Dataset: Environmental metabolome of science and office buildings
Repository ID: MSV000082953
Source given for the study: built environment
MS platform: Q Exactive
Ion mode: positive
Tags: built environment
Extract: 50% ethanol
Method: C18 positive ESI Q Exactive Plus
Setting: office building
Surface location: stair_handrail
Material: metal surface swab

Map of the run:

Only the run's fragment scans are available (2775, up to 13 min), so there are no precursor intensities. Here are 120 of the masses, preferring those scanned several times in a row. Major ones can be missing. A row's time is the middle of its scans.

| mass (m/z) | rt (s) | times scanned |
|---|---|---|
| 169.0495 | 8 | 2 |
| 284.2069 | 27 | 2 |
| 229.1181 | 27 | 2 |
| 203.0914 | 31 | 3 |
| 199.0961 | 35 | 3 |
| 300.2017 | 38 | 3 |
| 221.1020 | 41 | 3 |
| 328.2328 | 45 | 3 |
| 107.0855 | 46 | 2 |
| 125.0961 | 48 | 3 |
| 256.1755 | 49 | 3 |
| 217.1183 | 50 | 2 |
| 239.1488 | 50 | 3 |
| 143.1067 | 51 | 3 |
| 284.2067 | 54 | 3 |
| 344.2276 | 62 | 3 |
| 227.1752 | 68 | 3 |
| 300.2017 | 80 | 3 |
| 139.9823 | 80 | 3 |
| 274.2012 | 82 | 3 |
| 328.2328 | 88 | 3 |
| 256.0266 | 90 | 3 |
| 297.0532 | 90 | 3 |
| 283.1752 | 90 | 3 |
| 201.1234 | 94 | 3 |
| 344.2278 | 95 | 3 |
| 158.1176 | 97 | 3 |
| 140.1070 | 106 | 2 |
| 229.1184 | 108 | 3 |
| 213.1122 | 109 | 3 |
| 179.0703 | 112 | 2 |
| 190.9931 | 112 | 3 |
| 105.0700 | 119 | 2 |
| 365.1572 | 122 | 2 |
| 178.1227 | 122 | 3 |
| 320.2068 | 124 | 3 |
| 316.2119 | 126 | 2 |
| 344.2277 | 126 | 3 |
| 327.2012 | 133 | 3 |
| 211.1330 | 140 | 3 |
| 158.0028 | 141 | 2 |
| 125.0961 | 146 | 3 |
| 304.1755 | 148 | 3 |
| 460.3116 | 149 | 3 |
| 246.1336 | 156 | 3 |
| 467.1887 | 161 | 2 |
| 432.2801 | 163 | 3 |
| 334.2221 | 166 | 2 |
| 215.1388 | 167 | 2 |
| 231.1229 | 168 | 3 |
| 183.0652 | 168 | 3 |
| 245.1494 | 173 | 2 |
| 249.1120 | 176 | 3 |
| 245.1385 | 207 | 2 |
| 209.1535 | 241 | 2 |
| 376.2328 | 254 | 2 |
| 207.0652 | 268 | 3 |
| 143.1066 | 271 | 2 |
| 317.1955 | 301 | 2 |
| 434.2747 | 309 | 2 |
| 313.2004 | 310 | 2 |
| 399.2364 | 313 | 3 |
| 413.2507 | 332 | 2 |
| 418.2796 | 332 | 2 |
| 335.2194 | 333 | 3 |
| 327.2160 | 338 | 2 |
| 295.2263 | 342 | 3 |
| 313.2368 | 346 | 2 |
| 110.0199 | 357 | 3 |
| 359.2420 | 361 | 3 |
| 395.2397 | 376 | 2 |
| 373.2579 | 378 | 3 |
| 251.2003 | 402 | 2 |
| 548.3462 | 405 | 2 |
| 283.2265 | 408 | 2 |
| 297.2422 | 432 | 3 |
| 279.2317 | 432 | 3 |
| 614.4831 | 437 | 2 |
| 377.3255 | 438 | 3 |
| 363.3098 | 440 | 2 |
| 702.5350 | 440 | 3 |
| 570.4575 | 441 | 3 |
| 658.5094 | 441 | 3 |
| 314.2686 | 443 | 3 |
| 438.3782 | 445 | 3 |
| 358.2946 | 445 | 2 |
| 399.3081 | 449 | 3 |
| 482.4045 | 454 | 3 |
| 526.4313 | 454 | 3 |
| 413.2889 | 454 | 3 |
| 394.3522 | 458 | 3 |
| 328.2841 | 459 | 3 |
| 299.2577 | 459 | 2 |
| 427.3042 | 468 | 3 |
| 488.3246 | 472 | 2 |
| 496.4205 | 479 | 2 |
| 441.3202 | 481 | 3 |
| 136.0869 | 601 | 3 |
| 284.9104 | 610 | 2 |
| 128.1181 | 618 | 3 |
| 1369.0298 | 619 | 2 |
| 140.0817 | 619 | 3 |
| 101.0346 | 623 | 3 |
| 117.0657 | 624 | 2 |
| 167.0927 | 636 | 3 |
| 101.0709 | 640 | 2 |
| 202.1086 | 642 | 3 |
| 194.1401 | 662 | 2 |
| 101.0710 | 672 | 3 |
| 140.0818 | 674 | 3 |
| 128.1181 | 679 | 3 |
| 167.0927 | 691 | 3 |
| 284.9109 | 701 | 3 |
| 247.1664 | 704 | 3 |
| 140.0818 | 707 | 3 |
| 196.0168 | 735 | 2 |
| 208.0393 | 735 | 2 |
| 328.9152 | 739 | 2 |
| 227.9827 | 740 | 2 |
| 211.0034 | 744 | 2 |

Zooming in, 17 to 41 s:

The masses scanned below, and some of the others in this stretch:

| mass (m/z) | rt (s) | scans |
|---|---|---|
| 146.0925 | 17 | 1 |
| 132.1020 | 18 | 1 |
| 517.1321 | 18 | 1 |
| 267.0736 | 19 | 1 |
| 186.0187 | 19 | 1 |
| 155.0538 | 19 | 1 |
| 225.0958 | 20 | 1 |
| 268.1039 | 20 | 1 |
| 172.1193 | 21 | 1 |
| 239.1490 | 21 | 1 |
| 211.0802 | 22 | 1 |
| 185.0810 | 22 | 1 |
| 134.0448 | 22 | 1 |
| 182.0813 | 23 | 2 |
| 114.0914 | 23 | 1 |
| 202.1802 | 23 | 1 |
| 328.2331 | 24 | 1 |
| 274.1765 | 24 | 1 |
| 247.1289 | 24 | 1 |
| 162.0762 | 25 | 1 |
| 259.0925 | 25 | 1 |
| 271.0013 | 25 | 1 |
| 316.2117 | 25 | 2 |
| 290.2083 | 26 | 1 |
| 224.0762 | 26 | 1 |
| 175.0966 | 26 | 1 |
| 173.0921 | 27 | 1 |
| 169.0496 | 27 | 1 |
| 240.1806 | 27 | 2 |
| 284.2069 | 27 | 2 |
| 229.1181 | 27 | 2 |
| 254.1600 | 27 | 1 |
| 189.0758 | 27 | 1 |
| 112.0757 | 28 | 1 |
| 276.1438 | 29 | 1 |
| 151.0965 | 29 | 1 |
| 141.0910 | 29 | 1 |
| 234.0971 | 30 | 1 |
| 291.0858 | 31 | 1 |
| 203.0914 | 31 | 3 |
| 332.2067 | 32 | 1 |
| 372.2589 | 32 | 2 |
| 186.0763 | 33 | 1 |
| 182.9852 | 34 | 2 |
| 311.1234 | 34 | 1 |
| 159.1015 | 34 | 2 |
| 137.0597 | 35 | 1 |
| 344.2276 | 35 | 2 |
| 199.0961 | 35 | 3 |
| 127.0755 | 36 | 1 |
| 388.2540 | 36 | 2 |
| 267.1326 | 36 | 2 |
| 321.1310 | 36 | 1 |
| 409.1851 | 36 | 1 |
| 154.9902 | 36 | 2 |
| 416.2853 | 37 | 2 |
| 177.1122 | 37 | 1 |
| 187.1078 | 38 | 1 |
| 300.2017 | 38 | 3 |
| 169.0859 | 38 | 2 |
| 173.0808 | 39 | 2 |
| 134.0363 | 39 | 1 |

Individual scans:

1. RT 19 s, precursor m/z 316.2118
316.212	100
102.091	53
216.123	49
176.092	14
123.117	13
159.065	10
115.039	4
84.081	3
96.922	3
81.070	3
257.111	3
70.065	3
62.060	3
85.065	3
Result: Tentatively COC(=O)CCC(=O)OCCN1C(C)(C)CC(O)CC1(C)C (C16H29NO5, [M+H]+). Likely class: Fatty Acyls.
Peak formulas, by exact mass: m/z 316.212 precursor; m/z 216.123 C10H18NO4+ loss of C6H12O; m/z 176.092 C7H14NO4+ loss of C9H16O; m/z 159.065 C7H11O4+ loss of C9H19NO; m/z 123.117 C9H15+ loss of C7H15NO5; m/z 115.039 C5H7O3+; m/z 102.091 C5H12NO+; m/z 85.065 C5H9O+; m/z 84.081 C5H10N+; m/z 81.070 C6H9+; m/z 70.065 C4H8N+; m/z 62.060 C2H8NO+
Candidates for C16H29NO5 [M+H]+, with the chance of each: 60% COC(=O)CCC(=O)OCCN1C(C)(C)CC(O)CC1(C)C; 7% C=C(CC(=O)OC)OOCCN1C(C)(C)CC(O)CC1(C)C; 5% COC(=O)CCC(=O)OCCN1C(C)(C)CCC(O)C1(C)C; 28% none of these

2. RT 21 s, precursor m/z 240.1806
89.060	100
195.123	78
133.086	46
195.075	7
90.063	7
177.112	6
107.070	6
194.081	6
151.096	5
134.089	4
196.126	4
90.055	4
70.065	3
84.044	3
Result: Likely 3,6,9,12-Tetraoxatetradecan-1-ol, CCOCCOCCOCCOCCO (C10H22O5, [M+NH4]+). Likely class: Organooxygen compounds.
Peak formulas, by exact mass: m/z 195.123 C8H19O5+ loss of C2H7N; m/z 177.112 C8H17O4+; m/z 151.096 C6H15O4+ (*OCCOCCOCCO); m/z 107.070 C4H11O3+ (*OCCOCCO); m/z 89.060 C4H9O2+
Candidates for C10H22O5 [M+NH4]+, with the chance of each: 71% 3,6,9,12-Tetraoxatetradecan-1-ol, CCOCCOCCOCCOCCO; 29% none of these

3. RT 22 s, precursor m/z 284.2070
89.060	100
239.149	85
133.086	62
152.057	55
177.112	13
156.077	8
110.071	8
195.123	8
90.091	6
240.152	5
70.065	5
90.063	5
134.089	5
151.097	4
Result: Ion formula probably C12H30NO6+.
Peak formulas, by exact mass: m/z 239.149 C10H23O6+ loss of C2H7N; m/z 195.123 C8H19O5+ loss of C4H11NO; m/z 151.097 C6H15O4+ loss of C6H15NO2; m/z 133.086 C6H13O3+; m/z 89.060 C4H9O2+
Candidates for C12H26O6 [M+NH4]+, with the chance of each: 26% 3,6,9,12,15-Pentaoxaheptadecan-1-ol, CCOCCOCCOCCOCCOCCO; 74% none of these

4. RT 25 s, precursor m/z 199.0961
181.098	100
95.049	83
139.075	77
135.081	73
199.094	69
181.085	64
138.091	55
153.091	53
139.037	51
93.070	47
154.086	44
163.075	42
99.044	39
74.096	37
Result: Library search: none. No formula scored well. Neutral losses: H2O to 181.085, CH2O2 to 153.091, C2H4O2 to 139.075, CH2O2 + H2O to 135.081. Fragments with one fitting formula: 154.086 C8H12NO2+, 138.091 C8H12NO+, 135.081 C9H11O+, 99.044 C5H7O2+, 95.049 C6H7O+, 93.070 C7H9+.

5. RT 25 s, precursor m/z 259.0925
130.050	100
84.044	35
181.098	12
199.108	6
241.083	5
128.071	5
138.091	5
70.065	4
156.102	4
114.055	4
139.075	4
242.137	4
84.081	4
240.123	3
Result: Composition C10H15N2O6+; not identified further. Likely class: Carboxylic acids and derivatives.
Peak formulas, by exact mass: m/z 241.083 C10H13N2O5+ loss of H2O; m/z 181.098 C9H13N2O2+ loss of CH2O4; m/z 156.102 C8H14NO2+ loss of C2HNO4; m/z 138.091 C8H12NO+ loss of C2H3NO5; m/z 130.050 C5H8NO3+ loss of C5H7NO3; m/z 128.071 C6H10NO2+ loss of C4H5NO4; m/z 84.044 C4H6NO+ loss of C6H9NO5; m/z 70.065 C4H8N+ loss of C6H7NO6

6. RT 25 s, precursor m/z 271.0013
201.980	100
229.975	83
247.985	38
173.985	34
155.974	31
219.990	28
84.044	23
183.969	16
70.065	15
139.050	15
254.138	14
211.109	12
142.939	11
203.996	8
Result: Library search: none. No formula scored well. Fragments with one fitting formula: 70.065 C4H8N+. Often a marker: 70.065 (proline immonium); isomers are possible.

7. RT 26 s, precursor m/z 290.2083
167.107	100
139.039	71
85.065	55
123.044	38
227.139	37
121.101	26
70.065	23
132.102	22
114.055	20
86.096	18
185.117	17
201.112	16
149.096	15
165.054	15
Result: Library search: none. No formula scored well. Fragments with one fitting formula: 132.102 C6H14NO2+, 121.101 C9H13+, 114.055 C5H8NO2+, 86.096 C5H12N+, 85.065 C5H9O+, 70.065 C4H8N+. Often a marker: 86.096 (leucine or isoleucine immonium), 70.065 (proline immonium); isomers are possible.

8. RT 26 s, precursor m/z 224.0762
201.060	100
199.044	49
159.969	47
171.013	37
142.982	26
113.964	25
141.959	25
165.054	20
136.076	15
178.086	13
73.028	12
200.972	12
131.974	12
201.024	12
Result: Ion formula probably C7H14NO7+. This ion alone may not settle the call. Some main peaks are unassigned, so the spectrum may be mixed.

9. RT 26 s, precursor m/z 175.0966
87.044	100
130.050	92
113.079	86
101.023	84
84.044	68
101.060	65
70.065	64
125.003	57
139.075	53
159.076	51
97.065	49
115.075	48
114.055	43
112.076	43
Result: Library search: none. No formula scored well. Neutral losses: 2 H2O to 139.075, C2H4O2 to 115.075. Fragments with one fitting formula: 159.076 C6H11N2O3+, 130.050 C5H8NO3+, 115.075 C6H11O2+, 114.055 C5H8NO2+, 112.076 C6H10NO+, 101.060 C5H9O2+, 101.023 C4H5O3+, 97.065 C6H9O+, 87.044 C4H7O2+, 70.065 C4H8N+. Often a marker: 70.065 (proline immonium); isomers are possible.

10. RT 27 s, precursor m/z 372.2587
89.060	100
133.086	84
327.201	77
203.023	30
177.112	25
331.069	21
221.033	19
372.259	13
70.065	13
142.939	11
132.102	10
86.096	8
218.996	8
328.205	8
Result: C16H38NO8+; most likely C16H34O8 as [M+NH4]+. No structure assigned. Likely class: Organooxygen compounds.
Peak formulas, by exact mass: m/z 372.259 precursor; m/z 327.201 C14H31O8+ loss of C2H7N; m/z 177.112 C8H17O4+; m/z 133.086 C6H13O3+; m/z 89.060 C4H9O2+

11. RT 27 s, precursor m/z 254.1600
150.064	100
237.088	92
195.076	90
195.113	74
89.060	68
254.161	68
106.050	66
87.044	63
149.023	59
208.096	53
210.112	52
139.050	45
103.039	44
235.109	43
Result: Ion formula probably C10H24NO6+. This scan alone may not settle the call.

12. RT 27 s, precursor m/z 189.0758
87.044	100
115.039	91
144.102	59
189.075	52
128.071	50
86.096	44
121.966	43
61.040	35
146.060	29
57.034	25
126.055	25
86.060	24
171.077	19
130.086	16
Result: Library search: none. No formula scored well. Neutral losses: C5H8O4 to 57.034. Fragments with one fitting formula: 128.071 C6H10NO2+, 126.055 C6H8NO2+, 115.039 C5H7O3+, 87.044 C4H7O2+, 86.060 C4H8NO+, 57.034 C3H5O+.

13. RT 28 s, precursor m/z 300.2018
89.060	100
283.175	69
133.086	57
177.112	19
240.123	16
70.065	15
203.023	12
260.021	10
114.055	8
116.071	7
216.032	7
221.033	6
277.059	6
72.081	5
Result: Tentatively Hexaethylene glycol, OCCOCCOCCOCCOCCOCCO (C12H26O7, [M+NH4]+). Likely class: Organooxygen compounds.
Peak formulas, by exact mass: m/z 283.175 C12H27O7+ loss of NH3; m/z 133.086 C6H13O3+; m/z 89.060 C4H9O2+
Candidates for C12H26O7 [M+NH4]+, with the chance of each: 62% Hexaethylene glycol, OCCOCCOCCOCCOCCOCCO; 38% none of these

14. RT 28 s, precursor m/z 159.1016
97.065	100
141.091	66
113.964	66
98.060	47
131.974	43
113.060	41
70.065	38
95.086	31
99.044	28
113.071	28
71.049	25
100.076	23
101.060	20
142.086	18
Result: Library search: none. No formula scored well. Neutral losses: H2O to 141.091, C2H6O to 113.060, CH2O2 + H2O to 95.086. Fragments with one fitting formula: 141.091 C8H13O2+, 113.071 C5H9N2O+, 113.060 C6H9O2+, 101.060 C5H9O2+, 100.076 C5H10NO+, 99.044 C5H7O2+, 98.060 C5H8NO+, 97.065 C6H9O+, 95.086 C7H11+, 71.049 C4H7O+.

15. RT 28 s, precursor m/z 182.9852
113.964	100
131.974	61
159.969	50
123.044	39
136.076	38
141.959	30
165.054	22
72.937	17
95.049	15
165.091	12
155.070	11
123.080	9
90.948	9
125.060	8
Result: Probably not a sample metabolite as such: iron adduct ion, FeC5H7N2O2+.

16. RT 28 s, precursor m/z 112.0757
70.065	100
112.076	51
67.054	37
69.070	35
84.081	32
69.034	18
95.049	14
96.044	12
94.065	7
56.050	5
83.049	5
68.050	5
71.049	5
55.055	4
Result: Composition C6H10NO+; not identified further.
Peak formulas, by exact mass: m/z 112.076 precursor; m/z 96.044 C5H6NO+ loss of CH4; m/z 95.049 C6H7O+ loss of NH3; m/z 94.065 C6H8N+ loss of H2O; m/z 84.081 C5H10N+ loss of CO; m/z 83.049 C5H7O+ loss of CH3N; m/z 71.049 C4H7O+ loss of C2H3N; m/z 70.065 C4H8N+ loss of C2H2O; m/z 69.070 C5H9+ loss of HNCO; m/z 69.034 C4H5O+ loss of C2H5N; m/z 68.050 C4H6N+ loss of C2H4O; m/z 67.054 C5H7+ loss of CH3NO; m/z 56.050 C3H6N+ loss of C3H4O; m/z 55.055 C4H7+ loss of C2H3NO

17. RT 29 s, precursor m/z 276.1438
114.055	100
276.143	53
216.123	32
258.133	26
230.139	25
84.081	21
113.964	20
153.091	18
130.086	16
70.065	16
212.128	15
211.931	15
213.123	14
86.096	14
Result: C12H22NO6+; most likely C12H21NO6 as [M+H]+. No structure assigned.
Peak formulas, by exact mass: m/z 276.143 precursor; m/z 258.133 C12H20NO5+ loss of H2O; m/z 230.139 C11H20NO4+ loss of CH2O2; m/z 216.123 C10H18NO4+ loss of C2H4O2; m/z 212.128 C11H18NO3+ loss of CH2O2 + H2O; m/z 153.091 C9H13O2+ loss of C3H9NO4; m/z 130.086 C6H12NO2+ loss of C6H10O4; m/z 114.055 C5H8NO2+ loss of C7H14O4; m/z 86.096 C5H12N+ loss of C7H10O6; m/z 84.081 C5H10N+ loss of C7H12O6; m/z 70.065 C4H8N+

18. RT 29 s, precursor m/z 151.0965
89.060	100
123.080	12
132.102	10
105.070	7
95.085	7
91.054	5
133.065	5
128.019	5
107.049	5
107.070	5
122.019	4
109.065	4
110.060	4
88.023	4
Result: Tentatively Triethylene glycol, OCCOCCOCCO (C6H14O4, [M+H]+).
Peak formulas, by exact mass: m/z 107.070 C4H11O3+ loss of C2H4O; m/z 89.060 C4H9O2+ loss of C2H6O2
Candidates for C6H14O4 [M+H]+, with the chance of each: 51% Triethylene glycol, OCCOCCOCCO; 49% none of these

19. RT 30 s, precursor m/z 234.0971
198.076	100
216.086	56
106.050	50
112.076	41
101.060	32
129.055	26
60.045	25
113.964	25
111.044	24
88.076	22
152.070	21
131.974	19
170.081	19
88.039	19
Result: C9H16NO6+; most likely C9H15NO6 as [M+H]+. No structure assigned.
Peak formulas, by exact mass: m/z 216.086 C9H14NO5+ loss of H2O; m/z 198.076 C9H12NO4+ loss of 2 H2O; m/z 170.081 C8H12NO3+ loss of CH2O2 + H2O; m/z 152.070 C8H10NO2+; m/z 129.055 C6H9O3+ loss of C3H7NO3; m/z 112.076 C6H10NO+ loss of C3H6O5; m/z 111.044 C6H7O2+ loss of C3H9NO4; m/z 106.050 C3H8NO3+ loss of C6H8O3; m/z 101.060 C5H9O2+ loss of C4H7NO4; m/z 88.076 C4H10NO+ loss of C5H6O5; m/z 88.039 C3H6NO2+ loss of C6H10O4; m/z 60.045 C2H6NO+ loss of C7H10O5
Candidates for C9H15NO6 [M+H]+, with the chance of each: 13% 6-[[(1S)-1-carboxy-2-hydroxyethyl]amino]-6-oxohexanoic acid, O=C(O)CCCCC(=O)NC(CO)C(=O)O (in silico); 87% none of these

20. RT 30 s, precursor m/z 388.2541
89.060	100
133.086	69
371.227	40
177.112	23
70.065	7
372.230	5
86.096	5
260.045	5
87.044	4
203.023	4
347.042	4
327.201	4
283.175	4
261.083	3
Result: Likely Octaethylene glycol, OCCOCCOCCOCCOCCOCCOCCOCCO (C16H34O9, [M+NH4]+). Likely class: Organooxygen compounds.
Peak formulas, by exact mass: m/z 371.227 C16H35O9+ loss of NH3; m/z 177.112 C8H17O4+ (*CCOCCOCCOCCO); m/z 133.086 C6H13O3+ (*CCOCCOCCO); m/z 89.060 C4H9O2+ (*CCOCCO); m/z 87.044 C4H7O2+
Candidates for C16H34O9 [M+NH4]+, with the chance of each: 88% Octaethylene glycol, OCCOCCOCCOCCOCCOCCOCCOCCO; 12% none of these

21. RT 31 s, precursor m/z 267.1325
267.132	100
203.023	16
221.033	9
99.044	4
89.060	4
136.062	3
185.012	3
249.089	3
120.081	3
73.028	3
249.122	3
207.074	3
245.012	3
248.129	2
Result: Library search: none. No formula scored well. Neutral losses: H2O to 249.122. Fragments with one fitting formula: 136.062 C5H6N5+, 120.081 C8H10N+, 99.044 C5H7O2+, 89.060 C4H9O2+, 73.028 C3H5O2+. Often a marker: 136.062 (protonated adenine), 120.081 (phenylalanine immonium), 89.060 (polyethylene glycol unit); isomers are possible.

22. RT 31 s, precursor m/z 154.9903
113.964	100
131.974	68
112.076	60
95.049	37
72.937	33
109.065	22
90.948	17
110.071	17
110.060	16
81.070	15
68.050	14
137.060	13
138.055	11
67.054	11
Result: Probably not a sample metabolite as such: iron adduct ion, FeC4H7N2O+.

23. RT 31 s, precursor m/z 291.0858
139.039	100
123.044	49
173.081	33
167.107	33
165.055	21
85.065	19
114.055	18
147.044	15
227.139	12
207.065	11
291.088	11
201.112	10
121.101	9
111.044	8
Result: Likely epicatechin, Oc1cc(O)c2c(c1)OC(c1ccc(O)c(O)c1)C(O)C2 or a close isomer (C15H14O6, [M+H]+).
Peak formulas, by exact mass: m/z 291.088 precursor; m/z 207.065 C11H11O4+ loss of C4H4O2; m/z 165.055 C9H9O3+ loss of C6H6O3; m/z 147.044 C9H7O2+ loss of C6H8O4; m/z 139.039 C7H7O3+ loss of C8H8O3; m/z 123.044 C7H7O2+ loss of C8H8O4; m/z 111.044 C6H7O2+ loss of C9H8O4; m/z 85.065 C5H9O+
Candidates for C15H14O6 [M+H]+, with the chance of each: 47% epicatechin, Oc1cc(O)c2c(c1)OC(c1ccc(O)c(O)c1)C(O)C2; 7% Oc1cc(O)c(CC2OC2c2ccc(O)c(O)c2)c(O)c1; 46% none of these

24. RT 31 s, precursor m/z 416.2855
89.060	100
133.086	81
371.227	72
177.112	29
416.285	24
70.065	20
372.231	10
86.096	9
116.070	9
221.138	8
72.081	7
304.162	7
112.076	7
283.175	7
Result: Ion formula probably C18H42NO9+. Likely class: Organooxygen compounds.
Peak formulas, by exact mass: m/z 416.285 precursor; m/z 371.227 C16H35O9+ loss of C2H7N; m/z 283.175 C12H27O7+ loss of C6H15NO2; m/z 221.138 C10H21O5+; m/z 177.112 C8H17O4+; m/z 133.086 C6H13O3+; m/z 89.060 C4H9O2+

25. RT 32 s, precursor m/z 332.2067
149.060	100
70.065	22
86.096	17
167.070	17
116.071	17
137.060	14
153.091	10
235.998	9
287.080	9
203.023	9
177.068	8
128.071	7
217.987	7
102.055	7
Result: Ion formula probably C16H30NO6+. This scan alone may not settle the call.
Peak formulas, by exact mass: m/z 167.070 C9H11O3+; m/z 153.091 C9H13O2+ loss of C7H17NO4; m/z 149.060 C9H9O2+; m/z 137.060 C8H9O2+

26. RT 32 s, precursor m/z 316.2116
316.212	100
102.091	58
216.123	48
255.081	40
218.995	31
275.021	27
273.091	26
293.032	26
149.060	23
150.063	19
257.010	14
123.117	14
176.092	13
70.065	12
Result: C16H30NO5+; most likely C16H29NO5 as [M+H]+. No structure assigned.

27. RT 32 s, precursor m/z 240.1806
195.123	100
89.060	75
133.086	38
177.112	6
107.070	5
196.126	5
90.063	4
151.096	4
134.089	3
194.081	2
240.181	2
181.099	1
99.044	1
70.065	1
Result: Likely 3,6,9,12-Tetraoxatetradecan-1-ol, CCOCCOCCOCCOCCO (C10H22O5, [M+NH4]+). Likely class: Organooxygen compounds.
Peak formulas, by exact mass: m/z 240.181 precursor; m/z 195.123 C8H19O5+ loss of C2H7N; m/z 177.112 C8H17O4+; m/z 151.096 C6H15O4+ (*OCCOCCOCCO); m/z 107.070 C4H11O3+ (*OCCOCCO); m/z 89.060 C4H9O2+
Candidates for C10H22O5 [M+NH4]+, with the chance of each: 73% 3,6,9,12-Tetraoxatetradecan-1-ol, CCOCCOCCOCCOCCO; 27% none of these

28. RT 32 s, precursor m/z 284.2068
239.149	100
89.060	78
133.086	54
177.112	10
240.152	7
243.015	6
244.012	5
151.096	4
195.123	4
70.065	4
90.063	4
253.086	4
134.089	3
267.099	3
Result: Tentatively 3,6,9,12,15-Pentaoxaheptadecan-1-ol, CCOCCOCCOCCOCCOCCO (C12H26O6, [M+NH4]+). Likely class: Organooxygen compounds.
Peak formulas, by exact mass: m/z 239.149 C10H23O6+ loss of C2H7N; m/z 195.123 C8H19O5+ loss of C4H11NO; m/z 151.096 C6H15O4+ loss of C6H15NO2; m/z 133.086 C6H13O3+; m/z 89.060 C4H9O2+
Candidates for C12H26O6 [M+NH4]+, with the chance of each: 54% 3,6,9,12,15-Pentaoxaheptadecan-1-ol, CCOCCOCCOCCOCCOCCO; 46% none of these

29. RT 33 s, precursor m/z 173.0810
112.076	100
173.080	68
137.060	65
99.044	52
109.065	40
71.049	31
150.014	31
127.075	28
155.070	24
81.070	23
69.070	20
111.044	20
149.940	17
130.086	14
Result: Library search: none. No formula scored well. Neutral losses: H2O to 155.070, 2 H2O to 137.060, CH2O2 to 127.075, CH2O2 + H2O to 109.065. Fragments with one fitting formula: 155.070 C8H11O3+, 127.075 C7H11O2+, 112.076 C6H10NO+, 111.044 C6H7O2+, 109.065 C7H9O+, 99.044 C5H7O2+, 81.070 C6H9+, 71.049 C4H7O+, 69.070 C5H9+.

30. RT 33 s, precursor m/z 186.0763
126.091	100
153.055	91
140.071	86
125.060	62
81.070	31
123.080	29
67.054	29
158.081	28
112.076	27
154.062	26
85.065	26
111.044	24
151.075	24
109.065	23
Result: Composition C8H12NO4+; not identified further.
Peak formulas, by exact mass: m/z 158.081 C7H12NO3+ loss of CO; m/z 140.071 C7H10NO2+ loss of CH2O2; m/z 125.060 C7H9O2+ loss of CH3NO2; m/z 112.076 C6H10NO+ loss of C2H2O3; m/z 111.044 C6H7O2+ loss of C2H5NO2; m/z 109.065 C7H9O+ loss of CH3NO3; m/z 85.065 C5H9O+ loss of C3H3NO3; m/z 81.070 C6H9+ loss of C2H3NO4; m/z 67.054 C5H7+ loss of C3H5NO4

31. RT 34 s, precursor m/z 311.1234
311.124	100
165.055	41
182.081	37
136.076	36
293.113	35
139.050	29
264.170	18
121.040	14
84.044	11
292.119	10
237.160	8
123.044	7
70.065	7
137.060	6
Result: Tentatively Glutamyltyrosine, NC(CCC(=O)NC(Cc1ccc(O)cc1)C(=O)O)C(=O)O (C14H18N2O6, [M+H]+).
Peak formulas, by exact mass: m/z 311.124 precursor; m/z 293.113 C14H17N2O5+ loss of H2O; m/z 182.081 C9H12NO3+ loss of C5H7NO3; m/z 165.055 C9H9O3+ loss of C5H10N2O3; m/z 139.050 C6H7N2O2+ loss of C8H12O4; m/z 137.060 C8H9O2+ loss of C6H10N2O4; m/z 136.076 C8H10NO+ loss of C6H9NO5; m/z 123.044 C7H7O2+ loss of C7H12N2O4; m/z 121.040 C6H5N2O+ loss of C8H14O5; m/z 84.044 C4H6NO+; m/z 70.065 C4H8N+
Candidates for C14H18N2O6 [M+H]+, with the chance of each: 52% Glutamyltyrosine, NC(CCC(=O)NC(Cc1ccc(O)cc1)C(=O)O)C(=O)O; 8% alpha-Glutamyl-Tyrosine, NC(CCC(=O)O)C(=O)NC(Cc1ccc(O)cc1)C(=O)O; 40% none of these

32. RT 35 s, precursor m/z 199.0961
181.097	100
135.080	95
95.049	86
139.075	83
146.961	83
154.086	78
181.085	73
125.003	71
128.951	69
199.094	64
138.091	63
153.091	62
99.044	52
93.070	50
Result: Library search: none. No formula scored well. Neutral losses: H2O to 181.085, CH2O2 to 153.091, C2H4O2 to 139.075, CH2O2 + H2O to 135.080. Fragments with one fitting formula: 154.086 C8H12NO2+, 138.091 C8H12NO+, 135.080 C9H11O+, 99.044 C5H7O2+, 95.049 C6H7O+, 93.070 C7H9+.

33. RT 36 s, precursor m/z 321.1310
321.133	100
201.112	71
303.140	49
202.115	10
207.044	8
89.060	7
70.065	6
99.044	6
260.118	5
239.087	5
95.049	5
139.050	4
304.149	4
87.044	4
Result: Comes out with scan 13, and the two masses fit one molecule, C12H26O7, as [M+NH4]+ there and [M+K]+ here. Going by this scan only: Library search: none. No formula scored well. Fragments with one fitting formula: 139.050 C6H7N2O2+, 99.044 C5H7O2+, 95.049 C6H7O+, 89.060 C4H9O2+, 87.044 C4H7O2+, 70.065 C4H8N+.

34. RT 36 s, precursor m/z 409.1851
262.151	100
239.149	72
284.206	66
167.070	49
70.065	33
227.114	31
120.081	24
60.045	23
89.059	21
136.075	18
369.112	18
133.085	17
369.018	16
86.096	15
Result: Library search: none. No formula scored well. Fragments with one fitting formula: 120.081 C8H10N+, 89.059 C4H9O2+, 86.096 C5H12N+, 70.065 C4H8N+, 60.045 C2H6NO+. Often a marker: 120.081 (phenylalanine immonium), 89.059 (polyethylene glycol unit), 86.096 (leucine or isoleucine immonium); isomers are possible.

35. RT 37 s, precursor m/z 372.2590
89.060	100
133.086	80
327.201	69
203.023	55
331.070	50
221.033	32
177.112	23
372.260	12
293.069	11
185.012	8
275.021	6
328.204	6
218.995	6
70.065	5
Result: C16H38NO8+; most likely C16H34O8 as [M+NH4]+. No structure assigned. Likely class: Organooxygen compounds. This scan alone may not settle the call.
Peak formulas, by exact mass: m/z 372.260 precursor; m/z 327.201 C14H31O8+ loss of C2H7N; m/z 177.112 C8H17O4+; m/z 133.086 C6H13O3+; m/z 89.060 C4H9O2+
Candidates for C16H34O8 [M+NH4]+, with the chance of each: 16% CCOCCOCCOCCOCCOCCOCCOCCO; 84% none of these

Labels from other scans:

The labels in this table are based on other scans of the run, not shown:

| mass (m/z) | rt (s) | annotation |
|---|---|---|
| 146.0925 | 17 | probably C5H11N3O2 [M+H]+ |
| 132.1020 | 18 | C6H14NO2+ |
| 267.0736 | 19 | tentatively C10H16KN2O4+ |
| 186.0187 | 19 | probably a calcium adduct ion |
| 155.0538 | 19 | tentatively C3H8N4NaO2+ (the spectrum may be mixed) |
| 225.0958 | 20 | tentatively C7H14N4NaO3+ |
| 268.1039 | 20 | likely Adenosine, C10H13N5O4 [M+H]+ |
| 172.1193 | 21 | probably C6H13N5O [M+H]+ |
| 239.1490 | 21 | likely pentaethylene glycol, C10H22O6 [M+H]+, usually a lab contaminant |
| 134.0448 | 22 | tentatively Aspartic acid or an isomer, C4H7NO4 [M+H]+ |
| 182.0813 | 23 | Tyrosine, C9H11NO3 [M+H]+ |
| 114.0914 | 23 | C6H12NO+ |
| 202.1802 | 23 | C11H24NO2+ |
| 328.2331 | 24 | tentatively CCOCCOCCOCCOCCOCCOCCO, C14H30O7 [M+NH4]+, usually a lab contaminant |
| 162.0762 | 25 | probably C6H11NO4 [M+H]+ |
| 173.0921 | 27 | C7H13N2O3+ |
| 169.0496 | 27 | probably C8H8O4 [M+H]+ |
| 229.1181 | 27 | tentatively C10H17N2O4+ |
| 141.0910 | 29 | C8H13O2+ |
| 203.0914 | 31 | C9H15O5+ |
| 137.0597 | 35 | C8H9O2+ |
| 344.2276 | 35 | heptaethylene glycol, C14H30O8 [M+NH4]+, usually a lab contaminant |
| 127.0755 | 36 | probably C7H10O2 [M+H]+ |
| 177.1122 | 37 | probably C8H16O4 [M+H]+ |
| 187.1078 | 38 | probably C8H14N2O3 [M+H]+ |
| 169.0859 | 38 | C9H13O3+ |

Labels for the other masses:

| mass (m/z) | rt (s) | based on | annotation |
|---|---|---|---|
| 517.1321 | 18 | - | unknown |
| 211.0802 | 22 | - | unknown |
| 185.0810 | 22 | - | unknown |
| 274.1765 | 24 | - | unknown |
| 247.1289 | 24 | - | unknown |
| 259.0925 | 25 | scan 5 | C10H15N2O6+ |
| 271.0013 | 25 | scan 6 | unknown |
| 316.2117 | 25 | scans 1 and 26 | tentatively COC(=O)CCC(=O)OCCN1C(C)(C)CC(O)CC1(C)C, C16H29NO5 [M+H]+, usually a lab contaminant |
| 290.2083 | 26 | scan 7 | unknown |
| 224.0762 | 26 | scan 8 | tentatively C7H14NO7+ (the spectrum may be mixed) |
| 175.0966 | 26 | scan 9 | unknown |
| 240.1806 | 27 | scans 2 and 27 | likely 3,6,9,12-Tetraoxatetradecan-1-ol, C10H22O5 [M+NH4]+, usually a lab contaminant |
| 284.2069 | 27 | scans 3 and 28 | tentatively 3,6,9,12,15-Pentaoxaheptadecan-1-ol, C12H26O6 [M+NH4]+, usually a lab contaminant |
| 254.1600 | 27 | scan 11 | tentatively C10H24NO6+ |
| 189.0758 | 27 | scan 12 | unknown |
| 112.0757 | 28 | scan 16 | C6H10NO+ |
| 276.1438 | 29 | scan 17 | probably C12H21NO6 [M+H]+ |
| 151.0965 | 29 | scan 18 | tentatively Triethylene glycol, C6H14O4 [M+H]+, usually a lab contaminant |
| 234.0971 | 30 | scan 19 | probably C9H15NO6 [M+H]+ |
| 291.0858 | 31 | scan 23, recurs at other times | likely epicatechin or an isomer, C15H14O6 [M+H]+ (perhaps background, or a peak's tail) |
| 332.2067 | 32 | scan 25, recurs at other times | tentatively C16H30NO6+ (perhaps background, or a peak's tail) |
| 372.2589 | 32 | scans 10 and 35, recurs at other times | probably C16H34O8 [M+NH4]+ (perhaps background, or a peak's tail) |
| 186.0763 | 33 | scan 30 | C8H12NO4+ |
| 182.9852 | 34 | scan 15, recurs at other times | probably an iron adduct ion (perhaps background, or a peak's tail) |
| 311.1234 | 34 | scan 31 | tentatively Glutamyltyrosine, C14H18N2O6 [M+H]+ |
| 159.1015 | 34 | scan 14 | unknown |
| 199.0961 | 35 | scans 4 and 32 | unknown |
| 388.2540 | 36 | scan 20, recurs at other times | likely Octaethylene glycol, C16H34O9 [M+NH4]+, usually a lab contaminant (perhaps background, or a peak's tail) |
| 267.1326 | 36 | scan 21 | unknown |
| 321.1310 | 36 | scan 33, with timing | probably [M+K]+ of the molecule that gives 300.2017 (tentatively Hexaethylene glycol), usually a lab contaminant |
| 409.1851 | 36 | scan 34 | unknown |
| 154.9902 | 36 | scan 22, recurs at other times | probably an iron adduct ion (perhaps background, or a peak's tail) |
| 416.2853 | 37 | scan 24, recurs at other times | tentatively C18H42NO9+ (perhaps background, or a peak's tail) |
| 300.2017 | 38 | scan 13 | tentatively Hexaethylene glycol, C12H26O7 [M+NH4]+, usually a lab contaminant |
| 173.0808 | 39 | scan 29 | unknown |
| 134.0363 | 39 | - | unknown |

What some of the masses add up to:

- At 38 s, 2 masses probably come from one molecule, tentatively Hexaethylene glycol (C12H26O7), usually a lab contaminant: 300.2017 [M+NH4]+ and 321.1310 [M+K]+.